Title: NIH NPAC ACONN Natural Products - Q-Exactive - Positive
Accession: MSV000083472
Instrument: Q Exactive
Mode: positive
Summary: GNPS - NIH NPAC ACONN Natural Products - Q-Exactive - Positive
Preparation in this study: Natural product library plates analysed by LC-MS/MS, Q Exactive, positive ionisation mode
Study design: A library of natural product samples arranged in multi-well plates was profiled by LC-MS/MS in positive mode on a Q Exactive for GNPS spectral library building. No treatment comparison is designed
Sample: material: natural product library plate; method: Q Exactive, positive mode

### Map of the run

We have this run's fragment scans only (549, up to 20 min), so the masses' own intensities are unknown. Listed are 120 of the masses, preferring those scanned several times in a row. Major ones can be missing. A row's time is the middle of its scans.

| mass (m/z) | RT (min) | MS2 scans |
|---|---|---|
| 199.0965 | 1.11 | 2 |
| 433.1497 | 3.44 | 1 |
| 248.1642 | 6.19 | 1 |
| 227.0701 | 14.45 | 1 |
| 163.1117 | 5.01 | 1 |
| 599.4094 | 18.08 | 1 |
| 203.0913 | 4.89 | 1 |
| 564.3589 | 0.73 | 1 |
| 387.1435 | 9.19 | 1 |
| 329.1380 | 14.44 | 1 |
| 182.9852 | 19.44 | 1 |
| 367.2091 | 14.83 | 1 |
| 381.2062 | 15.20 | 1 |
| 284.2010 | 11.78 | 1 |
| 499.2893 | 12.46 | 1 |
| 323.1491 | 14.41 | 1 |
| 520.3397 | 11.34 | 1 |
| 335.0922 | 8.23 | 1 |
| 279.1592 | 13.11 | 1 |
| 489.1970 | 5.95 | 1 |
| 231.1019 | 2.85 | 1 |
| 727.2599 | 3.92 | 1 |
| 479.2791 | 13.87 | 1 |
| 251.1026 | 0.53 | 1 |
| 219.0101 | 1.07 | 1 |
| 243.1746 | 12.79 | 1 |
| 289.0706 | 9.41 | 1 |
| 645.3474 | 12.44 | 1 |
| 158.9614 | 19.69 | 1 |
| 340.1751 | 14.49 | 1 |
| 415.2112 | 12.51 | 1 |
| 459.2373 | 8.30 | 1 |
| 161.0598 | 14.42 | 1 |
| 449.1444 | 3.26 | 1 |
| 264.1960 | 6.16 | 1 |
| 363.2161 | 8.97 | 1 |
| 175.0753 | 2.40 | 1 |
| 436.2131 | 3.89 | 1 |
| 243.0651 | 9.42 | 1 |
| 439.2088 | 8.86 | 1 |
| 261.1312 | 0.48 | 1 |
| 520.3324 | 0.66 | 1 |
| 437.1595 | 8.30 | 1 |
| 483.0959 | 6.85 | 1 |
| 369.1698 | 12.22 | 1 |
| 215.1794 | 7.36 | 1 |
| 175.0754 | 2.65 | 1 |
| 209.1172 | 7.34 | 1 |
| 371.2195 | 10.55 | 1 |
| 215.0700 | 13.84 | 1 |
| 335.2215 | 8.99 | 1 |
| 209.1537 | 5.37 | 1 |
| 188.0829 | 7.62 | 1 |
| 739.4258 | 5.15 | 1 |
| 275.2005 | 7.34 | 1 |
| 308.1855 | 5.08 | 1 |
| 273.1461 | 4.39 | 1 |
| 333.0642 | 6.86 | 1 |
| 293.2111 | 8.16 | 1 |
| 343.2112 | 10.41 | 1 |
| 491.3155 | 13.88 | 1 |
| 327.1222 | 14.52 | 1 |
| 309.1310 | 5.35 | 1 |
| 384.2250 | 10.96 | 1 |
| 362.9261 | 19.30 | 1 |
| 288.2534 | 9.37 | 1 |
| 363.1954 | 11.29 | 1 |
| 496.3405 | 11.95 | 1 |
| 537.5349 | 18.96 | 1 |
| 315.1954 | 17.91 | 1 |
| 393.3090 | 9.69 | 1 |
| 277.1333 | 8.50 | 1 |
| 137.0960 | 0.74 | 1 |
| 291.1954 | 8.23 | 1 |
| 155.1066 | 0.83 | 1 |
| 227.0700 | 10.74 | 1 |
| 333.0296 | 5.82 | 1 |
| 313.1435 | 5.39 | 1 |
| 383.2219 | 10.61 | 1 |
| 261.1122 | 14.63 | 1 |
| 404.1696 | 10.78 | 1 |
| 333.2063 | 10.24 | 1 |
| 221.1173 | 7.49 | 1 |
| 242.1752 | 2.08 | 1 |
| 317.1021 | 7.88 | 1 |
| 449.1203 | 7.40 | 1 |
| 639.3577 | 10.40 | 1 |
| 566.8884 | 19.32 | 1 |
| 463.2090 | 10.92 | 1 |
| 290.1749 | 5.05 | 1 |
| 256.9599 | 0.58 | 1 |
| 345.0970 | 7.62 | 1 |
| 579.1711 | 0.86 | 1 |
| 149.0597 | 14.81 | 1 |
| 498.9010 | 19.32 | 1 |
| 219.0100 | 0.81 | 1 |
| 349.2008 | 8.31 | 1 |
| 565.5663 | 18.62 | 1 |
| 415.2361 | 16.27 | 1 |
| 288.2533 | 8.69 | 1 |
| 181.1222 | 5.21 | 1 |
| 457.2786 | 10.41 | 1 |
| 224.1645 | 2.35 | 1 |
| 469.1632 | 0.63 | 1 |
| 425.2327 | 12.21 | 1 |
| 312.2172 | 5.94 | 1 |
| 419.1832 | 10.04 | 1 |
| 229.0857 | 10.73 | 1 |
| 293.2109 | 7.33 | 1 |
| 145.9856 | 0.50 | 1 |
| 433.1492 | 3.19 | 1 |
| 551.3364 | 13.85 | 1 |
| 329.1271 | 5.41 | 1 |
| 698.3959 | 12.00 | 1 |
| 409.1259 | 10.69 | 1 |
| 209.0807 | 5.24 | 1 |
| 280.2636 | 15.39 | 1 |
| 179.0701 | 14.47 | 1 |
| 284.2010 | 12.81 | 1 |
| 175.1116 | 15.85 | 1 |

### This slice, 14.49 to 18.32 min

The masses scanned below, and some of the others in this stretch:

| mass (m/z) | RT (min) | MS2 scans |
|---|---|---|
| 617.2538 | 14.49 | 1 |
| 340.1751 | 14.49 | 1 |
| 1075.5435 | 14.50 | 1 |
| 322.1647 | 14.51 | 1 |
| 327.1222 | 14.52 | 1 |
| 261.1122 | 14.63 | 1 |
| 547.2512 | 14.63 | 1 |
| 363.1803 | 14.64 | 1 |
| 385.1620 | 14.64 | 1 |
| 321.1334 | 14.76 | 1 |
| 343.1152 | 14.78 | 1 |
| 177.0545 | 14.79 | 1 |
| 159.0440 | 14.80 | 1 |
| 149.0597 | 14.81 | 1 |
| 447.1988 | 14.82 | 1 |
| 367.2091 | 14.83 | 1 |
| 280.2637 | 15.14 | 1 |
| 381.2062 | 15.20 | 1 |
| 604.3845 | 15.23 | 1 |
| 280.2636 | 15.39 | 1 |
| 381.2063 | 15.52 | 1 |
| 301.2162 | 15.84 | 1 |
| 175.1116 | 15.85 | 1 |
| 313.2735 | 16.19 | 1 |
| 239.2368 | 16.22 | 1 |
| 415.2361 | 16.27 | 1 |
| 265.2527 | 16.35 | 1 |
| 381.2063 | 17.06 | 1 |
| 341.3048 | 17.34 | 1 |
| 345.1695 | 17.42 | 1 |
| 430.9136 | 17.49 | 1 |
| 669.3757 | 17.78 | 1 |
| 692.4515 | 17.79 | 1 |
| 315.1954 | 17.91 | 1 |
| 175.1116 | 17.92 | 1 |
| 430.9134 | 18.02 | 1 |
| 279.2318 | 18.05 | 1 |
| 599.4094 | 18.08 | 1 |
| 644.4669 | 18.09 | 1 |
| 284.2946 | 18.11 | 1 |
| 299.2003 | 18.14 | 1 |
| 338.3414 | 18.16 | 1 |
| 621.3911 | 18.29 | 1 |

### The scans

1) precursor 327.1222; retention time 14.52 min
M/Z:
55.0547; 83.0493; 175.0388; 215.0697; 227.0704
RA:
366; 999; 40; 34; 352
Composition C19H19O5+; not identified further.
Candidates for C19H20O6 [M+H-H2O]+, with the chance of each:
- 10% Lasepitin, CC=C(C)C(=O)OC1c2c(ccc3ccc(=O)oc23)OC(C)(C)C1O
- 4% Isolaserpitin, CC=C(C)C(=O)OC1C(O)c2c(ccc3ccc(=O)oc23)OC1(C)C
- 3% CC(C)=CC(=O)OC1C(O)c2c(ccc3ccc(=O)oc23)OC1(C)C
- 83% other
Peak assignments:
- 55.0547 = C4H7+
- 83.0493 = C5H7O+
- 227.0704 = C14H11O3+

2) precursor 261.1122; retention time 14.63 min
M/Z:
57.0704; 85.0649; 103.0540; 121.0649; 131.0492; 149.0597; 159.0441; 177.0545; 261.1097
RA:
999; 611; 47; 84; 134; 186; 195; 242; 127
Composition C15H17O4+; not identified further.
Peak assignments:
- 57.0704 = C4H9+
- 85.0649 = C5H9O+
- 103.0540 = C8H7+
- 121.0649 = C8H9O+
- 131.0492 = C9H7O+
- 149.0597 = C9H9O2+
- 159.0441 = C10H7O2+
- 177.0545 = C10H9O3+ (loss of C5H8O)
- 261.1097 = precursor

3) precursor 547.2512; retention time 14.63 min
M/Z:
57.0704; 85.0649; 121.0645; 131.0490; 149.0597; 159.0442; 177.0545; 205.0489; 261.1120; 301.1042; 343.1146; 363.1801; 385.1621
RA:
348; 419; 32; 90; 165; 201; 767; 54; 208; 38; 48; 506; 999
C27H40NaO10+; most likely C27H40O10 as [M+Na]+. No structure assigned.
Candidates for C27H40O10 [M+Na]+, with the chance of each:
- 48% Valtrate Hydrine B4, CC(=O)OCC1=COC(OC(=O)CC(C)C)C2C1=CC(OC(=O)CC(C)C)C2(O)COC(=O)CC(C)C
- 4% CC(=O)OCC1(O)C(OC(=O)CC(C)C)C=C2C(COC(=O)CC(C)C)=COC(OC(=O)CC(C)C)C21
- 4% CC(=O)OC1C=C2C(COC(=O)CC(C)C)=COC(OC(=O)CC(C)C)C2C1(O)COC(=O)CC(C)C
- 4% CC(=O)OC1(COC(=O)CC(C)C)C(=O)CC2C(COC(=O)CC(C)C)=COC(OC(=O)CC(C)C)C21 (in silico)
- 40% other
Peak assignments:
- 57.0704 = C4H9+
- 85.0649 = C5H9O+
- 131.0490 = C9H7O+
- 149.0597 = C9H9O2+
- 159.0442 = C10H7O2+
- 177.0545 = C10H9O3+
- 205.0489 = C11H9O4+
- 261.1120 = C15H17O4+
- 343.1146 = C17H20NaO6+
- 363.1801 = C20H27O6+
- 385.1621 = C20H26NaO6+

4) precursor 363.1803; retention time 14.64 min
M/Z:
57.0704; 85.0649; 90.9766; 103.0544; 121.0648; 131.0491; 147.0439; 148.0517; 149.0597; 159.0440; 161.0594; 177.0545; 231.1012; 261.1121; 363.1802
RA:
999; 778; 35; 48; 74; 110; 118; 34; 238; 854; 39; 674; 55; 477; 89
Composition C20H27O6+; not identified further.
Peak assignments:
- 57.0704 = C4H9+
- 85.0649 = C5H9O+
- 103.0544 = C8H7+
- 121.0648 = C8H9O+
- 131.0491 = C9H7O+
- 147.0439 = C9H7O2+
- 149.0597 = C9H9O2+
- 159.0440 = C10H7O2+
- 177.0545 = C10H9O3+
- 231.1012 = C14H15O3+
- 261.1121 = C15H17O4+
- 363.1802 = precursor

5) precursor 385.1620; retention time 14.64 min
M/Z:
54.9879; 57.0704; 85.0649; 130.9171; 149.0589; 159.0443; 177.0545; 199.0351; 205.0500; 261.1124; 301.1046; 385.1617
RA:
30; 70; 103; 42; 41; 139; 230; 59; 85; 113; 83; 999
C20H26NaO6+; most likely C20H26O6 as [M+Na]+. No structure assigned.
Candidates for C20H26O6 [M+Na]+, with the chance of each:
- 46% CC(C)CC(=O)OCC1(c2ccc(C=O)cc2OC(=O)CC(C)C)CO1
- 54% other
Peak assignments:
- 57.0704 = C4H9+
- 85.0649 = C5H9O+
- 149.0589 = C9H9O2+
- 159.0443 = C10H7O2+
- 177.0545 = C10H9O3+
- 205.0500 = C11H9O4+
- 261.1124 = C15H17O4+
- 301.1046 = C15H18NaO5+ (loss of C5H8O)
- 385.1617 = precursor

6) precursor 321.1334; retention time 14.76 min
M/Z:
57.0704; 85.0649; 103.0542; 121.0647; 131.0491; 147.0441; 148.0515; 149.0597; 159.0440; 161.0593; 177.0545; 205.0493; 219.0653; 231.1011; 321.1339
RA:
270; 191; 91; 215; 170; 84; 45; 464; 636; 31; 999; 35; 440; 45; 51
Composition C17H21O6+; not identified further.
Peak assignments:
- 57.0704 = C4H9+
- 85.0649 = C5H9O+
- 103.0542 = C8H7+
- 121.0647 = C8H9O+
- 131.0491 = C9H7O+
- 147.0441 = C9H7O2+
- 149.0597 = C9H9O2+
- 159.0440 = C10H7O2+
- 177.0545 = C10H9O3+
- 219.0653 = C12H11O4+
- 231.1011 = C14H15O3+ (loss of C3H6O3)
- 321.1339 = precursor

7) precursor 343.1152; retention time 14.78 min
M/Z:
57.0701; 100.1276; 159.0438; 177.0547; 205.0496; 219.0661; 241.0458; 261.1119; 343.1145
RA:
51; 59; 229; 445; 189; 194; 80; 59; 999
Composition C17H20NaO6+; not identified further. This ion alone may not settle the call.
Peak assignments:
- 57.0701 = C4H9+
- 159.0438 = C10H7O2+
- 177.0547 = C10H9O3+
- 205.0496 = C11H9O4+
- 219.0661 = C12H11O4+
- 261.1119 = C15H17O4+ (loss of C2H3NaO2)
- 343.1145 = precursor

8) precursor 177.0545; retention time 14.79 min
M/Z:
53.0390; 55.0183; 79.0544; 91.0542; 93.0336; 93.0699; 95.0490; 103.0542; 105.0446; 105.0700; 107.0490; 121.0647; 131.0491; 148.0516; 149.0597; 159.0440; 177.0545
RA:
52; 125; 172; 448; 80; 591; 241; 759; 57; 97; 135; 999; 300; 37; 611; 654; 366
Composition C10H9O3+; not identified further.
Peak assignments:
- 53.0390 = C4H5+
- 55.0183 = C3H3O+
- 79.0544 = C6H7+ (loss of C4H2O3)
- 91.0542 = C7H7+ (loss of C3H2O3)
- 93.0336 = C6H5O+ (loss of C4H4O2)
- 93.0699 = C7H9+ (loss of C3O3)
- 95.0490 = C6H7O+ (loss of C4H2O2)
- 103.0542 = C8H7+ (loss of C2H2O3)
- 105.0700 = C8H9+ (loss of C2O3)
- 107.0490 = C7H7O+ (loss of C3H2O2)
- 121.0647 = C8H9O+ (loss of C2O2)
- 131.0491 = C9H7O+ (loss of CH2O2)
- 149.0597 = C9H9O2+ (loss of CO)
- 159.0440 = C10H7O2+ (loss of H2O)
- 177.0545 = precursor

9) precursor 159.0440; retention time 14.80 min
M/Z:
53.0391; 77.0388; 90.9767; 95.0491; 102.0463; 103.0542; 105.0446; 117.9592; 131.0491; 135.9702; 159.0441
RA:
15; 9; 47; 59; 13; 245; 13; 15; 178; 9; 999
Composition C10H7O2+; not identified further.
Peak assignments:
- 103.0542 = C8H7+ (loss of C2O2)
- 131.0491 = C9H7O+ (loss of CO)
- 159.0441 = precursor

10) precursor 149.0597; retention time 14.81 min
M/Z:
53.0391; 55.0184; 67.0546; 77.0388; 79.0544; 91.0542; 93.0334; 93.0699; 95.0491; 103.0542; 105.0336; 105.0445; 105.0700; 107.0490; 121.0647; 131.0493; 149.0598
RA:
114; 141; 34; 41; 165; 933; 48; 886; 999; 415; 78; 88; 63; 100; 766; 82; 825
Composition C9H9O2+; not identified further.
Peak assignments:
- 53.0391 = C4H5+ (loss of C5H4O2)
- 55.0184 = C3H3O+ (loss of C6H6O)
- 77.0388 = C6H5+ (loss of C3H4O2)
- 79.0544 = C6H7+ (loss of C3H2O2)
- 91.0542 = C7H7+ (loss of C2H2O2)
- 93.0334 = C6H5O+ (loss of C3H4O)
- 93.0699 = C7H9+ (loss of C2O2)
- 95.0491 = C6H7O+ (loss of C3H2O)
- 103.0542 = C8H7+ (loss of CH2O2)
- 105.0336 = C7H5O+ (loss of C2H4O)
- 105.0700 = C8H9+ (loss of CO2)
- 107.0490 = C7H7O+ (loss of C2H2O)
- 121.0647 = C8H9O+ (loss of CO)
- 131.0493 = C9H7O+ (loss of H2O)
- 149.0598 = precursor

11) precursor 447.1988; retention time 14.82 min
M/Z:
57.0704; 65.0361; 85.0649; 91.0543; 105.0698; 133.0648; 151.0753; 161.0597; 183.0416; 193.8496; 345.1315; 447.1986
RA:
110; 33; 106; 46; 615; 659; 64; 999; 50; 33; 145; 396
Tentative: Didrovaltrate (C22H32O8, [M+Na]+), CC(=O)OC1CC2C(COC(=O)CC(C)C)=COC(OC(=O)CC(C)C)C2C12CO2, or a close isomer.
Peak assignments:
- 57.0704 = C4H9+
- 85.0649 = C5H9O+
- 91.0543 = C7H7+
- 105.0698 = C8H9+
- 133.0648 = C9H9O+
- 151.0753 = C9H11O2+
- 161.0597 = C10H9O2+
- 447.1986 = precursor

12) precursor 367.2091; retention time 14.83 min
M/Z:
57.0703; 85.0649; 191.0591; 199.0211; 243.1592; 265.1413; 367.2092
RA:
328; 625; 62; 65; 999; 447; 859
Composition C18H32NaO6+; not identified further.
Candidates for C18H32O6 [M+Na]+, with the chance of each:
- 25% Triisovalerin, CC(C)CC(=O)OCC(COC(=O)CC(C)C)OC(=O)CC(C)C
- 10% CCCCC(=O)OCC(COC(=O)C(C)(C)C)OC(=O)CC(C)C
- 7% [4-(2-methylpropoxy)-4-oxo-2-pentanoyloxybutyl] pentanoate, CCCCC(=O)OCC(CC(=O)OCC(C)C)OC(=O)CCCC
- 7% CCCCC(=O)OCC(COC(=O)C(C)(C)C)OC(=O)CCCC
- 7% [2-(3-methylbutanoyloxy)-3-pentanoyloxypropyl] pentanoate, CCCCC(=O)OCC(COC(=O)CCCC)OC(=O)CC(C)C
- 44% other
Peak assignments:
- 57.0703 = C4H9+
- 85.0649 = C5H9O+
- 199.0211 = C6H8NaO6+
- 243.1592 = C13H23O4+
- 265.1413 = C13H22NaO4+
- 367.2092 = precursor

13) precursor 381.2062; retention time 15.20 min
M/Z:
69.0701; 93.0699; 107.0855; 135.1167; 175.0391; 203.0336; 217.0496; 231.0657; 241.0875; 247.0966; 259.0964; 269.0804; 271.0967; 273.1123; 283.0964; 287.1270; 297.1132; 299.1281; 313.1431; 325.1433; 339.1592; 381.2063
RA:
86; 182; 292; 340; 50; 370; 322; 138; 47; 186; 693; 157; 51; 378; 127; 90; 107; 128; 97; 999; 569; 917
Best ion formula, uncertain: C24H29O4+.
Peak assignments:
- 69.0701 = C5H9+
- 93.0699 = C7H9+
- 107.0855 = C8H11+
- 135.1167 = C10H15+
- 175.0391 = C10H7O3+
- 203.0336 = C11H7O4+
- 217.0496 = C12H9O4+
- 231.0657 = C13H11O4+
- 247.0966 = C14H15O4+
- 259.0964 = C15H15O4+
- 269.0804 = C16H13O4+
- 271.0967 = C16H15O4+
- 273.1123 = C16H17O4+
- 283.0964 = C17H15O4+ (loss of C7H14)
- 287.1270 = C17H19O4+ (loss of C7H10)
- 299.1281 = C18H19O4+ (loss of C6H10)
- 313.1431 = C19H21O4+ (loss of C5H8)
- 325.1433 = C20H21O4+ (loss of C4H8)
- 339.1592 = C21H23O4+ (loss of C3H6)
- 381.2063 = precursor

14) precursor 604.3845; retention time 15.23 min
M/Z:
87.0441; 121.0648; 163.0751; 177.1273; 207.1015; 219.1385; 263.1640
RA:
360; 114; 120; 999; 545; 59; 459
Likely Cc1cc(CCC(=O)OCCOCCOCCOC(=O)CCc2cc(C)c(O)c(C(C)(C)C)c2)cc(C(C)(C)C)c1O (C34H50O8, [M+NH4]+). Likely class: Benzene and substituted derivatives.
Candidates for C34H50O8 [M+NH4]+, with the chance of each:
- 76% Cc1cc(CCC(=O)OCCOCCOCCOC(=O)CCc2cc(C)c(O)c(C(C)(C)C)c2)cc(C(C)(C)C)c1O
- 24% other
Peak assignments:
- 87.0441 = C4H7O2+
- 121.0648 = C8H9O+
- 163.0751 = C10H11O2+
- 177.1273 = C12H17O+ (piece *Cc1cc(C)c(O)c(C(C)(C)C)c1)
- 207.1015 = C12H15O3+
- 219.1385 = C14H19O2+ (piece *C(=O)CCc1cc(C)c(O)c(C(C)(C)C)c1)
- 263.1640 = C16H23O3+ (piece *CCOC(=O)CCc1cc(C)c(O)c(C(C)(C)C)c1)

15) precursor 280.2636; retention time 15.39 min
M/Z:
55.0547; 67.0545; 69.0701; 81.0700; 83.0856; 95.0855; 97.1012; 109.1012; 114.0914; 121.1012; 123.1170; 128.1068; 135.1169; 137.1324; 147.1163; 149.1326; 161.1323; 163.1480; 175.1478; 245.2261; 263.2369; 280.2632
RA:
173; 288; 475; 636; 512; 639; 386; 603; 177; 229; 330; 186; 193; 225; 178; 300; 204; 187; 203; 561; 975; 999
A weak lead: FA 18:2 amide, C18H33NO, [M+H]+.
Peak assignments:
- 55.0547 = C4H7+
- 67.0545 = C5H7+
- 69.0701 = C5H9+
- 81.0700 = C6H9+
- 83.0856 = C6H11+
- 95.0855 = C7H11+
- 97.1012 = C7H13+
- 109.1012 = C8H13+
- 114.0914 = C6H12NO+
- 121.1012 = C9H13+
- 123.1170 = C9H15+
- 128.1068 = C7H14NO+
- 135.1169 = C10H15+
- 137.1324 = C10H17+
- 147.1163 = C11H15+
- 149.1326 = C11H17+
- 163.1480 = C12H19+
- 245.2261 = C18H29+ (loss of H2O + NH3)
- 263.2369 = C18H31O+ (loss of NH3)
- 280.2632 = precursor

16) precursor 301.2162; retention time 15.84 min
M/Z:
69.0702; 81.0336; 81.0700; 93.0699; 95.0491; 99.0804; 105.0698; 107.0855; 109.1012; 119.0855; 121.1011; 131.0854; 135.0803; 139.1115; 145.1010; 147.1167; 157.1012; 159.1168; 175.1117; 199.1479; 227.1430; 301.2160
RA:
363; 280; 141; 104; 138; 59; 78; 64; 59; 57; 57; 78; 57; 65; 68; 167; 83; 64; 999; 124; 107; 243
Likely 13-(furan-3-yl)-2,6,10-trimethyltrideca-2,6,10-trien-5-one, CC(C)=CCC(=O)C(C)=CCCC(C)=CCCc1ccoc1 (C20H28O2, [M+H]+). Likely class: Prenol lipids.
Candidates for C20H28O2 [M+H]+, with the chance of each:
- 77% 13-(furan-3-yl)-2,6,10-trimethyltrideca-2,6,10-trien-5-one, CC(C)=CCC(=O)C(C)=CCCC(C)=CCCc1ccoc1
- 23% other
Peak assignments:
- 69.0702 = C5H9+ (piece *CC=C(C)C)
- 81.0336 = C5H5O+ (piece *Cc1ccoc1)
- 81.0700 = C6H9+
- 93.0699 = C7H9+
- 95.0491 = C6H7O+
- 99.0804 = C6H11O+
- 105.0698 = C8H9+
- 107.0855 = C8H11+
- 109.1012 = C8H13+
- 119.0855 = C9H11+
- 121.1011 = C9H13+
- 131.0854 = C10H11+
- 135.0803 = C9H11O+
- 139.1115 = C9H15O+
- 145.1010 = C11H13+
- 147.1167 = C11H15+
- 157.1012 = C12H13+
- 159.1168 = C12H15+
- 175.1117 = C12H15O+
- 199.1479 = C15H19+
- 227.1430 = C16H19O+ (loss of C4H10O)
- 301.2160 = precursor

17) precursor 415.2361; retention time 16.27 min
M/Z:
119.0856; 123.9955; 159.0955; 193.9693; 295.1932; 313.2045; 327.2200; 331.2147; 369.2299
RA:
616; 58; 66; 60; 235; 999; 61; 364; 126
Precursor loses CH2O2 to 369.2299. Fragments with one fitting formula: 119.0856 C9H11+.

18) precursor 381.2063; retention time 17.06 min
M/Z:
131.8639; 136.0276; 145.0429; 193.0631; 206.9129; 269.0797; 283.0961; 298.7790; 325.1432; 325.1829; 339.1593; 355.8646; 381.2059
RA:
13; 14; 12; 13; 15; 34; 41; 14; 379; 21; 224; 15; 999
C24H29O4+; most likely C24H28O4 as [M+H]+. No structure assigned.
Peak assignments:
- 283.0961 = C17H15O4+ (loss of C7H14)
- 325.1432 = C20H21O4+ (loss of C4H8)
- 339.1593 = C21H23O4+ (loss of C3H6)
- 381.2059 = precursor

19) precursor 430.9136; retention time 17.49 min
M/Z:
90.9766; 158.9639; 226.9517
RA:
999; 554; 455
Reads as salt cluster ion.

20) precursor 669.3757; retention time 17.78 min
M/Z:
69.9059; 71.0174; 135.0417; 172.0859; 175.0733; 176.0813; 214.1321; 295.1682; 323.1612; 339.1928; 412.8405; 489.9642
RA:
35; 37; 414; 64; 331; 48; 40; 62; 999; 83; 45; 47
Formula candidates: C40H54NaO7+, score 0.32.

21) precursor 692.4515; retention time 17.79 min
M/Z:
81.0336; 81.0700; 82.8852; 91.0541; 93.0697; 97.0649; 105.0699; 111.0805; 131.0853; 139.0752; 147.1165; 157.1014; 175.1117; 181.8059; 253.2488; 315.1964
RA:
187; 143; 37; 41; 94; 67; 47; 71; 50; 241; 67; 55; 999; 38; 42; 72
Formula candidates: C42H62NO7+, score 0.57; C35H67NO10P+, score 0.08. Top candidate: [M+H]+ of C42H61NO7. Assuming C42H62NO7+: fragments: 315.1964 C20H27O3+, 175.1117 C12H15O+, 157.1014 C12H13+, 147.1165 C11H15+, 139.0752 C8H11O2+, 131.0853 C10H11+, 111.0805 C7H11O+, 105.0699 C8H9+, 97.0649 C6H9O+, 93.0697 C7H9+, 91.0541 C7H7+, 81.0700 C6H9+, 81.0336 C5H5O+.

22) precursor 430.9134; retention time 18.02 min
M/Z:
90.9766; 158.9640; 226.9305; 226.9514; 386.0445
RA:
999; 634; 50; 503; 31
Reads as salt cluster ion.

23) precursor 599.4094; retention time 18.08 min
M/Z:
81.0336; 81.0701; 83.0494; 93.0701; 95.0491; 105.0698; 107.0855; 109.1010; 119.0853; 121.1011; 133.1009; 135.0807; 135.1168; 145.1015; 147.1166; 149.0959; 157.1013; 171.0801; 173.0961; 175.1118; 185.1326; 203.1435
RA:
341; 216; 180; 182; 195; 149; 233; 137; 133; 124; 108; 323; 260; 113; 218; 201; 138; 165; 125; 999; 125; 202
Formula candidates: C40H55O4+, score 0.84. Top candidate: [M+H]+ of C40H54O4. Assuming C40H55O4+: peaks explained: 203.1435 C14H19O+, 185.1326 C14H17+, 175.1118 C12H15O+, 173.0961 C12H13O+, 171.0801 C12H11O+, 157.1013 C12H13+, 149.0959 C10H13O+, 147.1166 C11H15+, 145.1015 C11H13+, 135.1168 C10H15+, 135.0807 C9H11O+, 133.1009 C10H13+, 121.1011 C9H13+, 119.0853 C9H11+, 109.1010 C8H13+, 107.0855 C8H11+, 105.0698 C8H9+, 95.0491 C6H7O+, 93.0701 C7H9+, 83.0494 C5H7O+, 81.0701 C6H9+, 81.0336 C5H5O+.

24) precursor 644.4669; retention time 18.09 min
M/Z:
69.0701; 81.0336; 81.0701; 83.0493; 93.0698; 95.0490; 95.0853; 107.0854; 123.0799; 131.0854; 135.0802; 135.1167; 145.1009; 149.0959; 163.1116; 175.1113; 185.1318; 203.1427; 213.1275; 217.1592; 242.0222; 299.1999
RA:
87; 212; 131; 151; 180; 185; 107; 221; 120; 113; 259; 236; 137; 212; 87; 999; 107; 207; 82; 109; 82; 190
Formula candidates: C42H62NO4+, score 0.66. Assuming C42H62NO4+: peaks explained: 299.1999 C20H27O2+, 217.1592 C15H21O+, 213.1275 C15H17O+, 203.1427 C14H19O+, 185.1318 C14H17+, 175.1113 C12H15O+, 163.1116 C11H15O+, 149.0959 C10H13O+, 145.1009 C11H13+, 135.1167 C10H15+, 135.0802 C9H11O+, 131.0854 C10H11+, 123.0799 C8H11O+, 107.0854 C8H11+, 95.0853 C7H11+, 95.0490 C6H7O+, 93.0698 C7H9+, 83.0493 C5H7O+, 81.0701 C6H9+, 81.0336 C5H5O+, 69.0701 C5H9+.

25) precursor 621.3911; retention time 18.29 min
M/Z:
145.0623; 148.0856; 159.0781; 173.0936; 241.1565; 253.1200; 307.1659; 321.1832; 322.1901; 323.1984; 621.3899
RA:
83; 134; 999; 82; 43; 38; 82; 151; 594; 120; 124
Formula candidates: C40H54NaO4+, score 0.12.

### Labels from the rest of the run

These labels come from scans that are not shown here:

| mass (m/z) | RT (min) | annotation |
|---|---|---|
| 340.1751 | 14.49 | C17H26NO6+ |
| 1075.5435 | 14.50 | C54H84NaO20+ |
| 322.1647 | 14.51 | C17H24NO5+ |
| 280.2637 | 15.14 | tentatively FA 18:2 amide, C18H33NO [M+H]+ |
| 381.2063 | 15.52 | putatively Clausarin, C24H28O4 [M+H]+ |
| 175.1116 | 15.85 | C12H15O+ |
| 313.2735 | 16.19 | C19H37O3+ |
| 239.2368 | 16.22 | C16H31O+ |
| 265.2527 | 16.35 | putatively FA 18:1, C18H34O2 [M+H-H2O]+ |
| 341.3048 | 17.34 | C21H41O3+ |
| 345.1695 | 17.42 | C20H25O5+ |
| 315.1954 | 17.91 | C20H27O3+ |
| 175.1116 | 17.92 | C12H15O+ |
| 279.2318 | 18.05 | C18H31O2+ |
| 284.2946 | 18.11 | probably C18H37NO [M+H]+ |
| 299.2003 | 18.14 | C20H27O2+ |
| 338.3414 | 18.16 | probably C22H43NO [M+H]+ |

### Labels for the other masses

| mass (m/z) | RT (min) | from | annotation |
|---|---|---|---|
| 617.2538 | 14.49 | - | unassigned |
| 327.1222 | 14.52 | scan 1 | C19H19O5+ |
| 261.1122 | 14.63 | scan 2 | C15H17O4+ |
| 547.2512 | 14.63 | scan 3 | probably C27H40O10 [M+Na]+ |
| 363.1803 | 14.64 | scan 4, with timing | probably [M+H]+ of the molecule that gives 385.1620 (C20H26O6) |
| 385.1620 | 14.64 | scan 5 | probably C20H26O6 [M+Na]+ |
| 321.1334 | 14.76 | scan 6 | C17H21O6+ |
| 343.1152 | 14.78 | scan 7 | probably C17H20NaO6+ |
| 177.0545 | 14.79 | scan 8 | C10H9O3+ |
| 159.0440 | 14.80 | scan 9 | C10H7O2+ |
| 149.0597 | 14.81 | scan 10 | C9H9O2+ |
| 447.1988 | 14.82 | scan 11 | tentatively Didrovaltrate or an isomer, C22H32O8 [M+Na]+ |
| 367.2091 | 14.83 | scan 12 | C18H32NaO6+ |
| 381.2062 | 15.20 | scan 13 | tentatively C24H29O4+ |
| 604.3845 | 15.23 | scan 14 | likely Cc1cc(CCC(=O)OCCOCCOCCOC(=O)CCc2cc(C)c(O)c(C(C)(C)C)c2)cc(C(C)(C)C)c1O, C34H50O8 [M+NH4]+, usually a lab contaminant |
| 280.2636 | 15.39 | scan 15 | tentatively FA 18:2 amide, C18H33NO [M+H]+ |
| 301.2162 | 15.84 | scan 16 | likely 13-(furan-3-yl)-2,6,10-trimethyltrideca-2,6,10-trien-5-one, C20H28O2 [M+H]+ |
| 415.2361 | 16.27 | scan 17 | unassigned |
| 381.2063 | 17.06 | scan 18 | probably C24H28O4 [M+H]+ |
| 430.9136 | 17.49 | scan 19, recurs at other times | probably a salt cluster ion (perhaps background, or a peak's tail) |
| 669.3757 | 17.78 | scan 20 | unassigned |
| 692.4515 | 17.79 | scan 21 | unassigned |
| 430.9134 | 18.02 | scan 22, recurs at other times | probably a salt cluster ion (perhaps background, or a peak's tail) |
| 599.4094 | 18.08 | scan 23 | unassigned |
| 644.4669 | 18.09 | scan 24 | unassigned |
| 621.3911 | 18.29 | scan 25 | unassigned |

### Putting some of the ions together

- At 14.64 min, 2 masses probably come from one molecule, C20H26O6: 385.1620 [M+Na]+ and 363.1803 [M+H]+.